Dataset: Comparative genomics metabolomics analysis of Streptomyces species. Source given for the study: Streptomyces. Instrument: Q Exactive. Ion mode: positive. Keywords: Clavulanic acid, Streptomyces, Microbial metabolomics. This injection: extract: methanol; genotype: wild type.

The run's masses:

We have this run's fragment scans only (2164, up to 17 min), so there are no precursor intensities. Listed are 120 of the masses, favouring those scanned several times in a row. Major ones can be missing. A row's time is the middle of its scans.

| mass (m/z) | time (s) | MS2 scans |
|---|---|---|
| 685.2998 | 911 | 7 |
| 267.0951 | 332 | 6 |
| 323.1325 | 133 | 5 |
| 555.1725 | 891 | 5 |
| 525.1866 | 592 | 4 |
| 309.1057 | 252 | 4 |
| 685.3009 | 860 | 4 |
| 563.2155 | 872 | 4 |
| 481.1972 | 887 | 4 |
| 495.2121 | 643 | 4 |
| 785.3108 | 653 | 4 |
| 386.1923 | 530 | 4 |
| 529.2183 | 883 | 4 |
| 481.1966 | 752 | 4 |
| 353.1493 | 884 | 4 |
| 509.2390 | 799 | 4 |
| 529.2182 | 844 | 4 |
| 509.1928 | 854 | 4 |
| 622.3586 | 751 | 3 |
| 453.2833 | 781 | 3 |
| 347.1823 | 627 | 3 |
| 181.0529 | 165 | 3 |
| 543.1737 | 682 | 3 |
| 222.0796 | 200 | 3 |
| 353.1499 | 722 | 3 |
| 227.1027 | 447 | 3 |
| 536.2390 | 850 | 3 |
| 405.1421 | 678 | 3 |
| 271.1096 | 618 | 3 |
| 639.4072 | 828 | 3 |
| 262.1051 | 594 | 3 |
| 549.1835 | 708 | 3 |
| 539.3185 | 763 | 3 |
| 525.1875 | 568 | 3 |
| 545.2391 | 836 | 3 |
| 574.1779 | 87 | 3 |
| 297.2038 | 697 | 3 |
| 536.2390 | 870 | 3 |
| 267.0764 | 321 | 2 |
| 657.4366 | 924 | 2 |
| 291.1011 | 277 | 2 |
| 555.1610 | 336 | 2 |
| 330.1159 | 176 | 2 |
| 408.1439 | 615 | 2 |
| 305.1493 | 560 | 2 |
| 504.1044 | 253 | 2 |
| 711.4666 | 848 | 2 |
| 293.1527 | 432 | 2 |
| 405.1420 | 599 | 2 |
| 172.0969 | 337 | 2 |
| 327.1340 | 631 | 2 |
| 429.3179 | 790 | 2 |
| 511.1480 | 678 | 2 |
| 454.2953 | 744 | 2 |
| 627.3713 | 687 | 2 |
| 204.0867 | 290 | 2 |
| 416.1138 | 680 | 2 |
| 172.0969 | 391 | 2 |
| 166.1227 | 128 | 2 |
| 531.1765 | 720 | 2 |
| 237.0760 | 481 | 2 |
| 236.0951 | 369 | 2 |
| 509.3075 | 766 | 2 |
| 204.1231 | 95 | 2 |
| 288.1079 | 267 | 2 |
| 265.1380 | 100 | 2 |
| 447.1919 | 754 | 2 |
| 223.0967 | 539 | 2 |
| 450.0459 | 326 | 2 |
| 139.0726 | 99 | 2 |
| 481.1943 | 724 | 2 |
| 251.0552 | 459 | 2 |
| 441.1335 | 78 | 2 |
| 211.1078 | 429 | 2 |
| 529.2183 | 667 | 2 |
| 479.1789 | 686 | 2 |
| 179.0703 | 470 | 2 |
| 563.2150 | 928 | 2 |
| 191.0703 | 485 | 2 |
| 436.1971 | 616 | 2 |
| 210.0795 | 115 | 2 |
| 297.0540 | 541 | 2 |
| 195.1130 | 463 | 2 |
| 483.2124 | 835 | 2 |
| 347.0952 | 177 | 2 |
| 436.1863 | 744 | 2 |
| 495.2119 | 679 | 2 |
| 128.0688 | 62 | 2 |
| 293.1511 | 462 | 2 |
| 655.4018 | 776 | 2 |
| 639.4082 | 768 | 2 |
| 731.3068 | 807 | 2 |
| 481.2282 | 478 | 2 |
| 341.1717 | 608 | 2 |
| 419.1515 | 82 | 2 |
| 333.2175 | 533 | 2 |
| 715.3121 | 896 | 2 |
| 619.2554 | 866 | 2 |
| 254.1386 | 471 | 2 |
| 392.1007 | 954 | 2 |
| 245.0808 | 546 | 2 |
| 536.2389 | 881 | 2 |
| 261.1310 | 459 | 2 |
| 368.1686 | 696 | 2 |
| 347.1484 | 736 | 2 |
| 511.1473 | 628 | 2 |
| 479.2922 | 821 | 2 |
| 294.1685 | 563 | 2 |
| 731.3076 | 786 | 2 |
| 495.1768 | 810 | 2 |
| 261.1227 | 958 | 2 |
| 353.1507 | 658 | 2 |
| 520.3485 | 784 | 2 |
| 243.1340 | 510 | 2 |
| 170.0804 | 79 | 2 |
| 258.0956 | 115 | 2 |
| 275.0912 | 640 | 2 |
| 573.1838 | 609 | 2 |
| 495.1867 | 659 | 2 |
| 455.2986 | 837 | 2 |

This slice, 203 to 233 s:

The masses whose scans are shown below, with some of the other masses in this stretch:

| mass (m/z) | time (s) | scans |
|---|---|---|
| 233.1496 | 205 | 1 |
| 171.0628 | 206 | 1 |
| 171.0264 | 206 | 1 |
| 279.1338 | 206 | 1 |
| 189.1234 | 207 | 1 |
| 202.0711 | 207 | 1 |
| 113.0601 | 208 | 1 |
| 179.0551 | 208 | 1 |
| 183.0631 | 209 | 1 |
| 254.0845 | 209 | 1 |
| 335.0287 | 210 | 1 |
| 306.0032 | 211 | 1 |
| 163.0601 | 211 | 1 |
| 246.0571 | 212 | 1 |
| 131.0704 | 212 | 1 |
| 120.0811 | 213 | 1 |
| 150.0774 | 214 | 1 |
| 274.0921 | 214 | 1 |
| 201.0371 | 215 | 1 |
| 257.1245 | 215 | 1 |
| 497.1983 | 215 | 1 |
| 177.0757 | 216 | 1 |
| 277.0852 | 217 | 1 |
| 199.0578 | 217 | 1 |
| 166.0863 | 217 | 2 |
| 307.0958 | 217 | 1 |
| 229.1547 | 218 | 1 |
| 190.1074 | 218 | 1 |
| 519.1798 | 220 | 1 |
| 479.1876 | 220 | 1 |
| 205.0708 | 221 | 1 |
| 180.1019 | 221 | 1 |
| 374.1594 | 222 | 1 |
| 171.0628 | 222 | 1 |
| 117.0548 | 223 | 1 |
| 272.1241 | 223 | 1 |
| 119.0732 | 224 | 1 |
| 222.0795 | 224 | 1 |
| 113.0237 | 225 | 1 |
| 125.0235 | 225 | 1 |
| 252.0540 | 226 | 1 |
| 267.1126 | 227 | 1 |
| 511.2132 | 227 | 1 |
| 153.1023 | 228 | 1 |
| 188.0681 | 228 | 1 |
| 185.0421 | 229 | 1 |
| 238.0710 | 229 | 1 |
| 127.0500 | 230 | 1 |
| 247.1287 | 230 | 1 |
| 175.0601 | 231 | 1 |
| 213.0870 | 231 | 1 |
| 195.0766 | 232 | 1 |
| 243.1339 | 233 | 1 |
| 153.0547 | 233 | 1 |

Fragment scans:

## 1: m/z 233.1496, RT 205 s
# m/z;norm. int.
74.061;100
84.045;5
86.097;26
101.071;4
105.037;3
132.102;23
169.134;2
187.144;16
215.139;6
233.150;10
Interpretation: Ion C10H21N2O4+, likely [M+H]+ of C10H20N2O4; structure open. Class: Carboxylic acids and derivatives.
Peak formulas, by exact mass:
  m/z 233.150 C10H21N2O4+ (precursor)
  m/z 215.139 C10H19N2O3+ (H2O lost)
  m/z 187.144 C9H19N2O2+ (CH2O2 lost)
  m/z 132.102 C6H14NO2+ (C4H7NO2 lost)
  m/z 86.097 C5H12N+ (C5H9NO4 lost)
  m/z 84.045 C4H6NO+ (C6H15NO3 lost)
  m/z 74.061 C3H8NO+ (C7H13NO3 lost)

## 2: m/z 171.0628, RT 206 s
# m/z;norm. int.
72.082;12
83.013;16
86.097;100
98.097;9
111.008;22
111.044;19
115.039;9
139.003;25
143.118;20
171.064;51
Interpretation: Fragments with one fitting formula: 115.039 C5H7O3+, 111.008 C5H3O3+.

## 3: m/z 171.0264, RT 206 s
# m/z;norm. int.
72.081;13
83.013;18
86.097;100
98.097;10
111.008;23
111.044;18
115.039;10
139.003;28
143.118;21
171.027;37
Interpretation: Fragments with one fitting formula: 115.039 C5H7O3+.

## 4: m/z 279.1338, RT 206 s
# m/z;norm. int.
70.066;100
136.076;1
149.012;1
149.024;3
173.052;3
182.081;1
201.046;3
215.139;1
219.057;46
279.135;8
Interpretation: [M+H]+ of C14H18N2O4; a weak lead is prolyltyrosine, O=C(O)C(Cc1ccc(O)cc1)NC(=O)C1CCCN1 or something close to it. Class: Carboxylic acids and derivatives.
Possible structures for C14H18N2O4 [M+H]+ (probability):
  prolyltyrosine, O=C(O)C(Cc1ccc(O)cc1)NC(=O)C1CCCN1 0.40
  O=CN(C1CCCN1)C(Cc1ccc(O)cc1)C(=O)O 0.03
  none of these 0.57
Peak formulas, by exact mass:
  m/z 279.135 C14H19N2O4+ (precursor)
  m/z 70.066 C4H8N+

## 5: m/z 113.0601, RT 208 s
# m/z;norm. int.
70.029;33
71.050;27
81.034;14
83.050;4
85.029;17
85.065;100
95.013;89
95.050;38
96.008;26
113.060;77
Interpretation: Ion C6H9O2+, likely [M+H]+ of C6H8O2; structure open.
Peak formulas, by exact mass:
  m/z 113.060 C6H9O2+ (precursor)
  m/z 95.050 C6H7O+ (H2O lost)
  m/z 85.065 C5H9O+ (CO lost)
  m/z 85.029 C4H5O2+ (C2H4 lost)
  m/z 81.034 C5H5O+ (CH4O lost)
  m/z 71.050 C4H7O+ (C2H2O lost)

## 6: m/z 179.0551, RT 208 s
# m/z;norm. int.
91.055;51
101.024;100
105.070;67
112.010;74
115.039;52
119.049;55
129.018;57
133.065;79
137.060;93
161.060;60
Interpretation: Mass differences fit CH2O2 + H2O to 115.039. Fragments with one fitting formula: 115.039 C5H7O3+, 101.024 C4H5O3+.

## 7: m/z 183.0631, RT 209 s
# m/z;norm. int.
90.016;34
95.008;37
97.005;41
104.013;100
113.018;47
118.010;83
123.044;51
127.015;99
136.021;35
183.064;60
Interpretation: No confident match or formula.

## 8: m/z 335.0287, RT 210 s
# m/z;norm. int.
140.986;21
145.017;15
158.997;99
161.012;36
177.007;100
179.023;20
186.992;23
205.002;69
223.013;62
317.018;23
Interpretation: Likely metal adduct ion.

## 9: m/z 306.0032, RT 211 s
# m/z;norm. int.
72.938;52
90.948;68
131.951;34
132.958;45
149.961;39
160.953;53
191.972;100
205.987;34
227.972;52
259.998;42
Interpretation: Likely inorganic or metal-containing ion.

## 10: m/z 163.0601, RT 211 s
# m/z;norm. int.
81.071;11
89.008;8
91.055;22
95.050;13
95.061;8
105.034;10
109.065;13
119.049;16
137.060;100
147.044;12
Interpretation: The ion is C6H11O5+. This scan alone may not settle the call. Some main peaks are unassigned, so the spectrum may be mixed.

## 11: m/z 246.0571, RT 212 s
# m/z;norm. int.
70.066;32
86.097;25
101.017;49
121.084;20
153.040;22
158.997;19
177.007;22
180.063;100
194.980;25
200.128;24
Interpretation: No confident match or formula.

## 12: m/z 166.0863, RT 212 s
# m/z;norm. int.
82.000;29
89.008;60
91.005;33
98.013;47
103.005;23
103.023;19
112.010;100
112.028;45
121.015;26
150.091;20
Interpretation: Ion C9H12NO2+, likely [M+H]+ of C9H11NO2; structure open. Some main peaks are unassigned, so the spectrum may be mixed.

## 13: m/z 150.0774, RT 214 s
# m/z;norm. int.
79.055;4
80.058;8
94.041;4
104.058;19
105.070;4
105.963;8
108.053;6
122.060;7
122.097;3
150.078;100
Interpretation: Tentative composition C6H8N5+. This scan alone may not settle the call.

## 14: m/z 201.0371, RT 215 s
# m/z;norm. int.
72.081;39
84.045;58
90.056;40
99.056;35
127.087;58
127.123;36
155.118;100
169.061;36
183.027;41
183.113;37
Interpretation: Mass differences fit H2O to 183.027.

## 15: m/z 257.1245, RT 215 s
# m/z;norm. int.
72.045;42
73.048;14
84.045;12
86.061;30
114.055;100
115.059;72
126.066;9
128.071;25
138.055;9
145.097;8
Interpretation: Tentative composition C10H17N4O4+.
Peak formulas, by exact mass:
  m/z 145.097 C6H13N2O2+ (C4H4N2O2 lost)
  m/z 138.055 C7H8NO2+ (C3H9N3O2 lost)
  m/z 128.071 C6H10NO2+ (C4H7N3O2 lost)
  m/z 126.066 C5H8N3O+ (C5H9NO3 lost)
  m/z 114.055 C5H8NO2+ (C5H9N3O2 lost)
  m/z 86.061 C4H8NO+ (C6H9N3O3 lost)
  m/z 84.045 C4H6NO+ (C6H11N3O3 lost)
  m/z 72.045 C3H6NO+ (C7H11N3O3 lost)

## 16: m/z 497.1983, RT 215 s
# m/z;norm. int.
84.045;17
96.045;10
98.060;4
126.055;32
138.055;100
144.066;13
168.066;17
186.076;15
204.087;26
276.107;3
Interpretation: Putatively (NAG)(NAM)-None (C19H32N2O13, [M+H]+): OC(=O)C(C)OC1C(NC(C)=O)C(O)OC(CO)C1OC1OC(CO)C(O)C(O)C1NC(C)=O.
Peak formulas, by exact mass:
  m/z 204.087 C8H14NO5+ HexNAc oxonium
  m/z 186.076 C8H12NO4+
  m/z 168.066 C8H10NO3+
  m/z 144.066 C6H10NO3+
  m/z 138.055 C7H8NO2+
  m/z 126.055 C6H8NO2+
  m/z 98.060 C5H8NO+
  m/z 84.045 C4H6NO+

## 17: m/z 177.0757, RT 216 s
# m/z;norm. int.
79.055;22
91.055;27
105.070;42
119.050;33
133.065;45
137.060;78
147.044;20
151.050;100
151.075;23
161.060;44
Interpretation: Tentative composition C7H13O5+. The call may need more than this one scan. Some main peaks are unassigned, so the spectrum may be mixed.

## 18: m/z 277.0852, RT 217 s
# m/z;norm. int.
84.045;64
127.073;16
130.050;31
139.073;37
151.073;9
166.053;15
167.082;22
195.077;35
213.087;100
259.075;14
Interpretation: The ion is C10H17N2O5S+. Class: Carboxylic acids and derivatives.
Peak formulas, by exact mass:
  m/z 259.075 C10H15N2O4S+ (H2O lost)
  m/z 213.087 C9H13N2O4+ (CH4OS lost)
  m/z 195.077 C9H11N2O3+
  m/z 167.082 C8H11N2O2+ (C2H6O3S lost)
  m/z 166.053 C5H12NO3S+ (C5H5NO2 lost)
  m/z 130.050 C5H8NO3+ (C5H9NO2S lost)
  m/z 84.045 C4H6NO+ (C6H11NO4S lost)

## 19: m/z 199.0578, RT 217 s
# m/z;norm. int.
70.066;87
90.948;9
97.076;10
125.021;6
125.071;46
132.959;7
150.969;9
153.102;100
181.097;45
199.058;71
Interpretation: Fragments with one fitting formula: 125.071 C6H9N2O+.

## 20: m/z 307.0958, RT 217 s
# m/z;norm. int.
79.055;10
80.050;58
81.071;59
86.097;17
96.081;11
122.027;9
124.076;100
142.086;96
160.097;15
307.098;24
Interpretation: Ion C11H19N2O6S+, likely [M+H]+ of C11H18N2O6S; structure open. Class: Carboxylic acids and derivatives.
Peak formulas, by exact mass:
  m/z 307.098 C11H19N2O6S+ (precursor)
  m/z 160.097 C7H14NO3+ (C4H5NO3S lost)
  m/z 142.086 C7H12NO2+ (C4H7NO4S lost)
  m/z 124.076 C7H10NO+ (C4H9NO5S lost)
  m/z 122.027 C3H8NO2S+ (C8H11NO4 lost)
  m/z 96.081 C6H10N+
  m/z 86.097 C5H12N+
  m/z 81.071 C6H9+
  m/z 80.050 C5H6N+
  m/z 79.055 C6H7+

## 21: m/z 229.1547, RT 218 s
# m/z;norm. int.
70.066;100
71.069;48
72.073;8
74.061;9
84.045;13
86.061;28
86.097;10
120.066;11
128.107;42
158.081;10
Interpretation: Ion C11H21N2O3+, likely [M+H]+ of C11H20N2O3; structure open. Class: Carboxylic acids and derivatives.
Peak formulas, by exact mass:
  m/z 158.081 C7H12NO3+ (C4H9N lost)
  m/z 128.107 C7H14NO+ (C4H7NO2 lost)
  m/z 120.066 C4H10NO3+ (C7H11N lost)
  m/z 86.097 C5H12N+ (C6H9NO3 lost)
  m/z 86.061 C4H8NO+ (C7H13NO2 lost)
  m/z 84.045 C4H6NO+ (C7H15NO2 lost)
  m/z 74.061 C3H8NO+ (C8H13NO2 lost)
  m/z 70.066 C4H8N+ (C7H13NO3 lost)

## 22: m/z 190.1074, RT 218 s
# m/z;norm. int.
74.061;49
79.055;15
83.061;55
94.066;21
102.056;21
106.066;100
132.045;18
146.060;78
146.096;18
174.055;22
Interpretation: The ion is C8H16NO4+. Some main peaks are unassigned, so the spectrum may be mixed.

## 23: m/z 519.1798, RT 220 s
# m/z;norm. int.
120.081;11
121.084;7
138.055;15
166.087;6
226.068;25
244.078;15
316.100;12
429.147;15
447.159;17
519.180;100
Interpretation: Appears at about the same time as scan 16, and together they fit one molecule, C19H32N2O13, as [M+H]+ there and [M+Na]+ here. Likely (NAG)(NAM)-None, CC(=O)NC1C(OC2C(CO)OC(O)C(NC(C)=O)C2OC(C)C(=O)O)OC(CO)C(O)C1O (C19H32N2O13, [M+Na]+). Class: Organooxygen compounds.
Possible structures for C19H32N2O13 [M+Na]+ (probability):
  (NAG)(NAM)-None, CC(=O)NC1C(OC2C(CO)OC(O)C(NC(C)=O)C2OC(C)C(=O)O)OC(CO)C(O)C1O 0.71
  CC(=O)NC(C=O)C(OC(C)C(=O)O)C(OC1OC(CO)C(O)C(O)C1NC(C)=O)C(O)CO 0.10
  beta-MurNAc-(1->4)-GlcpNAc, CC(=O)NC1C(O)OC(CO)C(OC2OC(CO)C(O)C(OC(C)C(=O)O)C2NC(C)=O)C1O 0.03
  none of these 0.16
Peak formulas, by exact mass:
  m/z 519.180 C19H32N2NaO13+ (precursor)
  m/z 447.159 C16H28N2NaO11+ (C3H4O2 lost)
  m/z 316.100 C11H19NNaO8+
  m/z 226.068 C8H13NNaO5+
  m/z 166.087 C9H12NO2+
  m/z 138.055 C7H8NO2+
  m/z 120.081 C8H10N+

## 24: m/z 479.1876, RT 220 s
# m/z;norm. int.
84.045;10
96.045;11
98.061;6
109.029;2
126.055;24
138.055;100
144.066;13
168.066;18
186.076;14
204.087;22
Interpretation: Comes out with scan 16, and together they fit one molecule, C19H32N2O13, as [M+H]+ there and [M+H-H2O]+ here. [M+H-H2O]+ of C19H32N2O13; probably (NAG)(NAM)-None, CC(=O)NC1C(OC2C(CO)OC(O)C(NC(C)=O)C2OC(C)C(=O)O)OC(CO)C(O)C1O or a near isomer. Class: Organooxygen compounds.
Possible structures (probability):
  (NAG)(NAM)-None, CC(=O)NC1C(OC2C(CO)OC(O)C(NC(C)=O)C2OC(C)C(=O)O)OC(CO)C(O)C1O as [M+H-H2O]+ 0.26
  (NAG)(anNAM)-None, CC(=O)NC1C(OC2C3COC(O3)C(NC(C)=O)C2OC(C)C(=O)O)OC(CO)C(O)C1O as [M+H]+ 0.07
  beta-MurNAc-(1->4)-GlcpNAc, CC(=O)NC1C(O)OC(CO)C(OC2OC(CO)C(O)C(OC(C)C(=O)O)C2NC(C)=O)C1O as [M+H-H2O]+ 0.07
  CC(=O)NC1C(OC(=O)C(C)OC2C(O)C(CO)OC(O)C2NC(C)=O)OC(CO)C(O)C1O as [M+H-H2O]+ 0.03
  none of these 0.57
Peak formulas, by exact mass:
  m/z 204.087 C8H14NO5+
  m/z 186.076 C8H12NO4+
  m/z 168.066 C8H10NO3+
  m/z 144.066 C6H10NO3+
  m/z 138.055 C7H8NO2+
  m/z 126.055 C6H8NO2+
  m/z 98.061 C5H8NO+
  m/z 96.045 C5H6NO+
  m/z 84.045 C4H6NO+

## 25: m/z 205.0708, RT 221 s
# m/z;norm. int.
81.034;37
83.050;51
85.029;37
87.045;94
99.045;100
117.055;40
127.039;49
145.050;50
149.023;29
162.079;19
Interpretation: The ion is C8H13O6+.
Peak formulas, by exact mass:
  m/z 145.050 C6H9O4+ (C2H4O2 lost)
  m/z 127.039 C6H7O3+ (C2H6O3 lost)
  m/z 117.055 C5H9O3+ (C3H4O3 lost)
  m/z 99.045 C5H7O2+ (C3H6O4 lost)
  m/z 87.045 C4H7O2+ (C4H6O4 lost)
  m/z 85.029 C4H5O2+ (C4H8O4 lost)
  m/z 83.050 C5H7O+ (C3H6O5 lost)
  m/z 81.034 C5H5O+ (C3H8O5 lost)

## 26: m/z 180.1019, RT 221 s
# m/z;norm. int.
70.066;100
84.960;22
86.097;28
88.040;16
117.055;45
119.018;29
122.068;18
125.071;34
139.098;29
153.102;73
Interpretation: Ion C10H14NO2+, likely [M+H]+ of C10H13NO2; structure open. Some main peaks are unassigned, so the spectrum may be mixed.

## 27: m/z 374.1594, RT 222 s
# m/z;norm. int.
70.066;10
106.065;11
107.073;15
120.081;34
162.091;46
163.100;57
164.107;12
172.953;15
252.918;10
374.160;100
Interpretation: Tentative formulas, best first: C20H24NO6+, score 0.60. The first would be C20H23NO6 as [M+H]+. Assuming C20H24NO6+: fragments: 164.107 C10H14NO+, 162.091 C10H12NO+, 120.081 C8H10N+, 106.065 C7H8N+, 70.066 C4H8N+.

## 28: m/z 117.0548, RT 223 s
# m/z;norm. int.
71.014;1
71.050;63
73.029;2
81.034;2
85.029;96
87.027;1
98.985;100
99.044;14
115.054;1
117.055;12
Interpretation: Ion C5H9O3+, likely [M+H]+ of C5H8O3; structure open.
Peak formulas, by exact mass:
  m/z 117.055 C5H9O3+ (precursor)
  m/z 99.044 C5H7O2+ (H2O lost)
  m/z 85.029 C4H5O2+ (CH4O lost)
  m/z 71.050 C4H7O+ (CH2O2 lost)

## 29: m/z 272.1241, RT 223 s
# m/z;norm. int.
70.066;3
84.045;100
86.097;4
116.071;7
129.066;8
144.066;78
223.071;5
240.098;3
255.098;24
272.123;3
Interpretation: [M+H]+ of C11H17N3O5; a weak lead is COC(=O)C(CCC(N)=O)NC(=O)C1CCC(=O)N1 or something close to it.
Peak formulas, by exact mass:
  m/z 272.123 C11H18N3O5+ (precursor)
  m/z 255.098 C11H15N2O5+ (NH3 lost)
  m/z 223.071 C10H11N2O4+
  m/z 144.066 C6H10NO3+ (C5H8N2O2 lost)
  m/z 129.066 C5H9N2O2+ (C6H9NO3 lost)
  m/z 116.071 C5H10NO2+ (C6H8N2O3 lost)
  m/z 84.045 C4H6NO+ (C7H12N2O4 lost)

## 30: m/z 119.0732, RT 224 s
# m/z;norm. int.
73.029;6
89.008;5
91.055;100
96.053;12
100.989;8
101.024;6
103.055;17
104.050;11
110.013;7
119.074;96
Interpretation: Fragments with one fitting formula: 104.050 C7H6N+, 103.055 C8H7+, 91.055 C7H7+.

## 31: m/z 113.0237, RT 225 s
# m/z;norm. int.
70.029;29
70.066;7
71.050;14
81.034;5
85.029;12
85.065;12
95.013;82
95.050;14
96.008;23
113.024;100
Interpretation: Likely 2-Furoic acid, O=C(O)c1ccco1 (C5H4O3, [M+H]+). Class: Furans.
Possible structures for C5H4O3 [M+H]+ (probability):
  2-Furoic acid, O=C(O)c1ccco1 0.79
  3-Furoic acid, O=C(O)c1ccoc1 0.03
  none of these 0.18
Peak formulas, by exact mass:
  m/z 113.024 C5H5O3+ (precursor)
  m/z 95.013 C5H3O2+ (H2O lost)
  m/z 85.029 C4H5O2+ (CO lost)

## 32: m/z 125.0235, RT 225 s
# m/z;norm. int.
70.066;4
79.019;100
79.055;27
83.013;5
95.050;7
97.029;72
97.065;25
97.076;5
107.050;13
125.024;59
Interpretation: Ion C6H5O3+, likely [M+H]+ of C6H4O3; structure open.
Possible structures for C6H4O3 [M+H]+ (probability):
  2,5-Furandicarboxaldehyde, O=Cc1ccc(C=O)o1 0.12
  6-oxopyran-3-carbaldehyde, O=Cc1ccc(=O)oc1 0.04
  2-(5-oxofuran-2-ylidene)acetaldehyde, O=CC=C1C=CC(=O)O1 0.04
  7,8-dioxabicyclo[4.2.0]octa-1,3,5-trien-2-ol, Oc1cccc2ooc12 0.03
  none of these 0.77
Peak formulas, by exact mass:
  m/z 125.024 C6H5O3+ (precursor)
  m/z 97.029 C5H5O2+ (CO lost)
  m/z 83.013 C4H3O2+ (C2H2O lost)
  m/z 79.019 C5H3O+ (CH2O2 lost)

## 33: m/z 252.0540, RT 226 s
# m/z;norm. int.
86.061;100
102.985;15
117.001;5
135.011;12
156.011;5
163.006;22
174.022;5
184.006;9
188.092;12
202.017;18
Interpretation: Ion C8H14NO6S+, likely [M+H]+ of C8H13NO6S; structure open.
Peak formulas, by exact mass:
  m/z 202.017 C7H8NO4S+
  m/z 188.092 C8H14NO4+ (O2S lost)
  m/z 184.006 C7H6NO3S+
  m/z 174.022 C6H8NO3S+ (C2H6O3 lost)
  m/z 163.006 C5H7O4S+ (C3H7NO2 lost)
  m/z 156.011 C6H6NO2S+
  m/z 135.011 C4H7O3S+ (C4H7NO3 lost)
  m/z 117.001 C4H5O2S+ (C4H9NO4 lost)
  m/z 102.985 C3H3O2S+ (C5H11NO4 lost)
  m/z 86.061 C4H8NO+ (C4H6O5S lost)

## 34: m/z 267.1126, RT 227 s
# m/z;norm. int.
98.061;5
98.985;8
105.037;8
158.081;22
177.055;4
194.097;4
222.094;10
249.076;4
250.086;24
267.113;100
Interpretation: Ion C16H15N2O2+, likely [M+H]+ of C16H14N2O2; structure open.

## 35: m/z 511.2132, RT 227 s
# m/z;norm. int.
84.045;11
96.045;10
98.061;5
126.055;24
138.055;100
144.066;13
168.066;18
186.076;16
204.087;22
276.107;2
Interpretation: The ion is C20H35N2O13+. Class: Organooxygen compounds.
Peak formulas, by exact mass:
  m/z 204.087 C8H14NO5+
  m/z 186.076 C8H12NO4+
  m/z 168.066 C8H10NO3+
  m/z 144.066 C6H10NO3+
  m/z 138.055 C7H8NO2+
  m/z 126.055 C6H8NO2+
  m/z 98.061 C5H8NO+
  m/z 96.045 C5H6NO+
  m/z 84.045 C4H6NO+

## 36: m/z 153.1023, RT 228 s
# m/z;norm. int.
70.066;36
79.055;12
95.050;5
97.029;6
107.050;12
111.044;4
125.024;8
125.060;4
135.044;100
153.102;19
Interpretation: Tentative composition C8H13N2O+. Some main peaks are unassigned, so the spectrum may be mixed.

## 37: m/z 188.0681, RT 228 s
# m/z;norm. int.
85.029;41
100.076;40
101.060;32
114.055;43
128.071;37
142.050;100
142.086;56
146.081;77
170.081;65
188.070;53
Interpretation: Fragments with one fitting formula: 142.050 C6H8NO3+, 114.055 C5H8NO2+, 100.076 C5H10NO+, 85.029 C4H5O2+.

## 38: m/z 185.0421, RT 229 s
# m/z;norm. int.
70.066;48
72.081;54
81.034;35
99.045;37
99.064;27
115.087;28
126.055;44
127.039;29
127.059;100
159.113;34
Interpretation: Fragments with one fitting formula: 99.045 C5H7O2+.

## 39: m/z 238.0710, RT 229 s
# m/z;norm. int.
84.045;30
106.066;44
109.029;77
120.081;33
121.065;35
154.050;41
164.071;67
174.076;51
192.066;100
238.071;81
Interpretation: Tentative composition C11H12NO5+. Class: Carboxylic acids and derivatives. This scan alone may not settle the call.
Peak formulas, by exact mass:
  m/z 238.071 C11H12NO5+ (precursor)
  m/z 192.066 C10H10NO3+ (CH2O2 lost)
  m/z 164.071 C9H10NO2+ (C2H2O3 lost)
  m/z 154.050 C7H8NO3+ (C4H4O2 lost)
  m/z 121.065 C8H9O+ (C3H3NO4 lost)
  m/z 120.081 C8H10N+ (C3H2O5 lost)
  m/z 109.029 C6H5O2+ (C5H7NO3 lost)
  m/z 106.066 C7H8N+ (C4H4O5 lost)
  m/z 84.045 C4H6NO+ (C7H6O4 lost)

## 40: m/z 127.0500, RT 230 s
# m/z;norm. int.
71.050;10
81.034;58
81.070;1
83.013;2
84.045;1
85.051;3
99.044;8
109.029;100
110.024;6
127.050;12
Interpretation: Ion C5H7N2O2+, likely [M+H]+ of C5H6N2O2; structure open.

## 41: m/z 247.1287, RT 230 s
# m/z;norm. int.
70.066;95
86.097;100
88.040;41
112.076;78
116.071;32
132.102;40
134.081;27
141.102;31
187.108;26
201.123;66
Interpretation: Ion C10H19N2O5+, likely [M+H]+ of C10H18N2O5; structure open. Class: Carboxylic acids and derivatives.
Possible structures for C10H18N2O5 [M+H]+ (probability):
  Asp-Ile, CCC(C)C(NC(=O)C(N)CC(=O)O)C(=O)O 0.19
  aspartylleucine, CC(C)CC(NC(=O)C(N)CC(=O)O)C(=O)O 0.19
  none of these 0.62
Peak formulas, by exact mass:
  m/z 201.123 C9H17N2O3+ (CH2O2 lost)
  m/z 187.108 C8H15N2O3+ (C2H4O2 lost)
  m/z 141.102 C7H13N2O+ (C3H6O4 lost)
  m/z 134.081 C5H12NO3+ (C5H7NO2 lost)
  m/z 132.102 C6H14NO2+ (C4H5NO3 lost)
  m/z 116.071 C5H10NO2+ (C5H9NO3 lost)
  m/z 112.076 C6H10NO+ (C4H9NO4 lost)
  m/z 88.040 C3H6NO2+ (C7H13NO3 lost)
  m/z 86.097 C5H12N+ (C5H7NO5 lost)
  m/z 70.066 C4H8N+ (C6H11NO5 lost)

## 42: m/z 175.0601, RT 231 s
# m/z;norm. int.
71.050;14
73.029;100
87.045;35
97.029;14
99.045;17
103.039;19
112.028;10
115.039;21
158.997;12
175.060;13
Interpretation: The ion is C7H11O5+.
Peak formulas, by exact mass:
  m/z 175.060 C7H11O5+ (precursor)
  m/z 115.039 C5H7O3+ (C2H4O2 lost)
  m/z 103.039 C4H7O3+ (C3H4O2 lost)
  m/z 99.045 C5H7O2+ (C2H4O3 lost)
  m/z 97.029 C5H5O2+ (C2H6O3 lost)
  m/z 87.045 C4H7O2+ (C3H4O3 lost)
  m/z 73.029 C3H5O2+ (C4H6O3 lost)
  m/z 71.050 C4H7O+ (C3H4O4 lost)

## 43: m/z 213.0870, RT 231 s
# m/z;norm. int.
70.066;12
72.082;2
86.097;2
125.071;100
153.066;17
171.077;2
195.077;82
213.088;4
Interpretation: [M+H]+ of C9H12N2O4; a weak lead is O=C(O)CC1NC(=O)C2CCCN2C1=O or something close to it. Class: Carboxylic acids and derivatives.
Peak formulas, by exact mass:
  m/z 213.088 C9H13N2O4+ (precursor)
  m/z 195.077 C9H11N2O3+ (H2O lost)
  m/z 153.066 C7H9N2O2+ (C2H4O2 lost)
  m/z 125.071 C6H9N2O+ (C3H4O3 lost)
  m/z 70.066 C4H8N+ (C5H5NO4 lost)

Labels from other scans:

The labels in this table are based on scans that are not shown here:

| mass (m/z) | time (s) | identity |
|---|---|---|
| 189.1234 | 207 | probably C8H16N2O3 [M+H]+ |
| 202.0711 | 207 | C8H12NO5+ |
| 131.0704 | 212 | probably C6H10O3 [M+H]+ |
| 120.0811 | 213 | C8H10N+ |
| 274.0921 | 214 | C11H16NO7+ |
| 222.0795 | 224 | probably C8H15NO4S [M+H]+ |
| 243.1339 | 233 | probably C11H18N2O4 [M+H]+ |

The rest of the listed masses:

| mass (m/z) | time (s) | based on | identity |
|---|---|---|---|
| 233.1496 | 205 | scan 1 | probably C10H20N2O4 [M+H]+ |
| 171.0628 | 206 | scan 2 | not assigned |
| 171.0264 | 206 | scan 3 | not assigned |
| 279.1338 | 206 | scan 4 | tentatively prolyltyrosine or an isomer, C14H18N2O4 [M+H]+ |
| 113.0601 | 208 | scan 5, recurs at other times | probably C6H8O2 [M+H]+ (perhaps background, or a peak's tail) |
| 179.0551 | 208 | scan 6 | not assigned |
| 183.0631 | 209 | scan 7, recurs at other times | not assigned (perhaps background, or a peak's tail) |
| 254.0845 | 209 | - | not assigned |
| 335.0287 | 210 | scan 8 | probably a metal adduct ion |
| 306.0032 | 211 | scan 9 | probably an inorganic or metal-containing ion |
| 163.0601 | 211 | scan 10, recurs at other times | probably C6H11O5+ (the spectrum may be mixed) (perhaps background, or a peak's tail) |
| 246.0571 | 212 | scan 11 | not assigned |
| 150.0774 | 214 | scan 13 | tentatively C6H8N5+ |
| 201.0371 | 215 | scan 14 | not assigned |
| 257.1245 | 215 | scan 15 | tentatively C10H17N4O4+ |
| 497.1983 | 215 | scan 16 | putatively (NAG)(NAM)-None, C19H32N2O13 [M+H]+ |
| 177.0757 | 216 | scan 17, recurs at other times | tentatively C7H13O5+ (the spectrum may be mixed) (perhaps background, or a peak's tail) |
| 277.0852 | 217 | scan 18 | C10H17N2O5S+ |
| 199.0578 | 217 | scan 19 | not assigned |
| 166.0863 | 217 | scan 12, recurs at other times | probably C9H11NO2 [M+H]+ (the spectrum may be mixed) (perhaps background, or a peak's tail) |
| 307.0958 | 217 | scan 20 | probably C11H18N2O6S [M+H]+ |
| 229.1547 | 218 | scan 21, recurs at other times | probably C11H20N2O3 [M+H]+ (perhaps background, or a peak's tail) |
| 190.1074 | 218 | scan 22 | probably C8H16NO4+ (the spectrum may be mixed) |
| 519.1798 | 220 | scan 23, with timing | probably [M+Na]+ of the molecule that gives 497.1983 (putatively (NAG)(NAM)-None) |
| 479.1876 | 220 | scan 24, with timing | probably [M+H-H2O]+ of the molecule that gives 497.1983 (putatively (NAG)(NAM)-None) |
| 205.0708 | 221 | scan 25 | C8H13O6+ |
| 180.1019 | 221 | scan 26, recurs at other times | probably C10H13NO2 [M+H]+ (the spectrum may be mixed) (perhaps background, or a peak's tail) |
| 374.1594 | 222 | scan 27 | not assigned |
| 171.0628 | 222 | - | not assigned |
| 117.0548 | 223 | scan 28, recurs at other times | probably C5H8O3 [M+H]+ (perhaps background, or a peak's tail) |
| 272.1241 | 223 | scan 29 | tentatively COC(=O)C(CCC(N)=O)NC(=O)C1CCC(=O)N1 or an isomer, C11H17N3O5 [M+H]+ |
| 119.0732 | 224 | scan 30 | not assigned |
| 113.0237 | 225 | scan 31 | likely 2-Furoic acid, C5H4O3 [M+H]+ |
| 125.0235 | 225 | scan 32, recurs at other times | probably C6H4O3 [M+H]+ (perhaps background, or a peak's tail) |
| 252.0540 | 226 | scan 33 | probably C8H13NO6S [M+H]+ |
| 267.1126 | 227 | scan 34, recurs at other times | probably C16H14N2O2 [M+H]+ (perhaps background, or a peak's tail) |
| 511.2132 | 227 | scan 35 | C20H35N2O13+ |
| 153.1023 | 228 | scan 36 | tentatively C8H13N2O+ (the spectrum may be mixed) |
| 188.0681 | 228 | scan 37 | not assigned |
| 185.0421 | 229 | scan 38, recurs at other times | not assigned (perhaps background, or a peak's tail) |
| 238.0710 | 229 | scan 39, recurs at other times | tentatively C11H12NO5+ (perhaps background, or a peak's tail) |
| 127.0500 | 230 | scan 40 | probably C5H6N2O2 [M+H]+ |
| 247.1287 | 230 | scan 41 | probably C10H18N2O5 [M+H]+ |
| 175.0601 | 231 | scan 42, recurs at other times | C7H11O5+ (perhaps background, or a peak's tail) |
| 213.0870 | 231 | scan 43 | tentatively O=C(O)CC1NC(=O)C2CCCN2C1=O or an isomer, C9H12N2O4 [M+H]+ |
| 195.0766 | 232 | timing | probably [M+H-H2O]+ of the molecule that gives 213.0870 (tentatively O=C(O)CC1NC(=O)C2CCCN2C1=O or an isomer) |
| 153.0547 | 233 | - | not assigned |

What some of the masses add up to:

- At 215 s, 3 masses probably come from one molecule, putatively (NAG)(NAM)-None (C19H32N2O13): 497.1983 [M+H]+, 519.1798 [M+Na]+ and 479.1876 [M+H-H2O]+.
- At 231 s, 2 masses probably come from one molecule, tentatively O=C(O)CC1NC(=O)C2CCCN2C1=O or an isomer (C9H12N2O4): 213.0870 [M+H]+ and 195.0766 [M+H-H2O]+.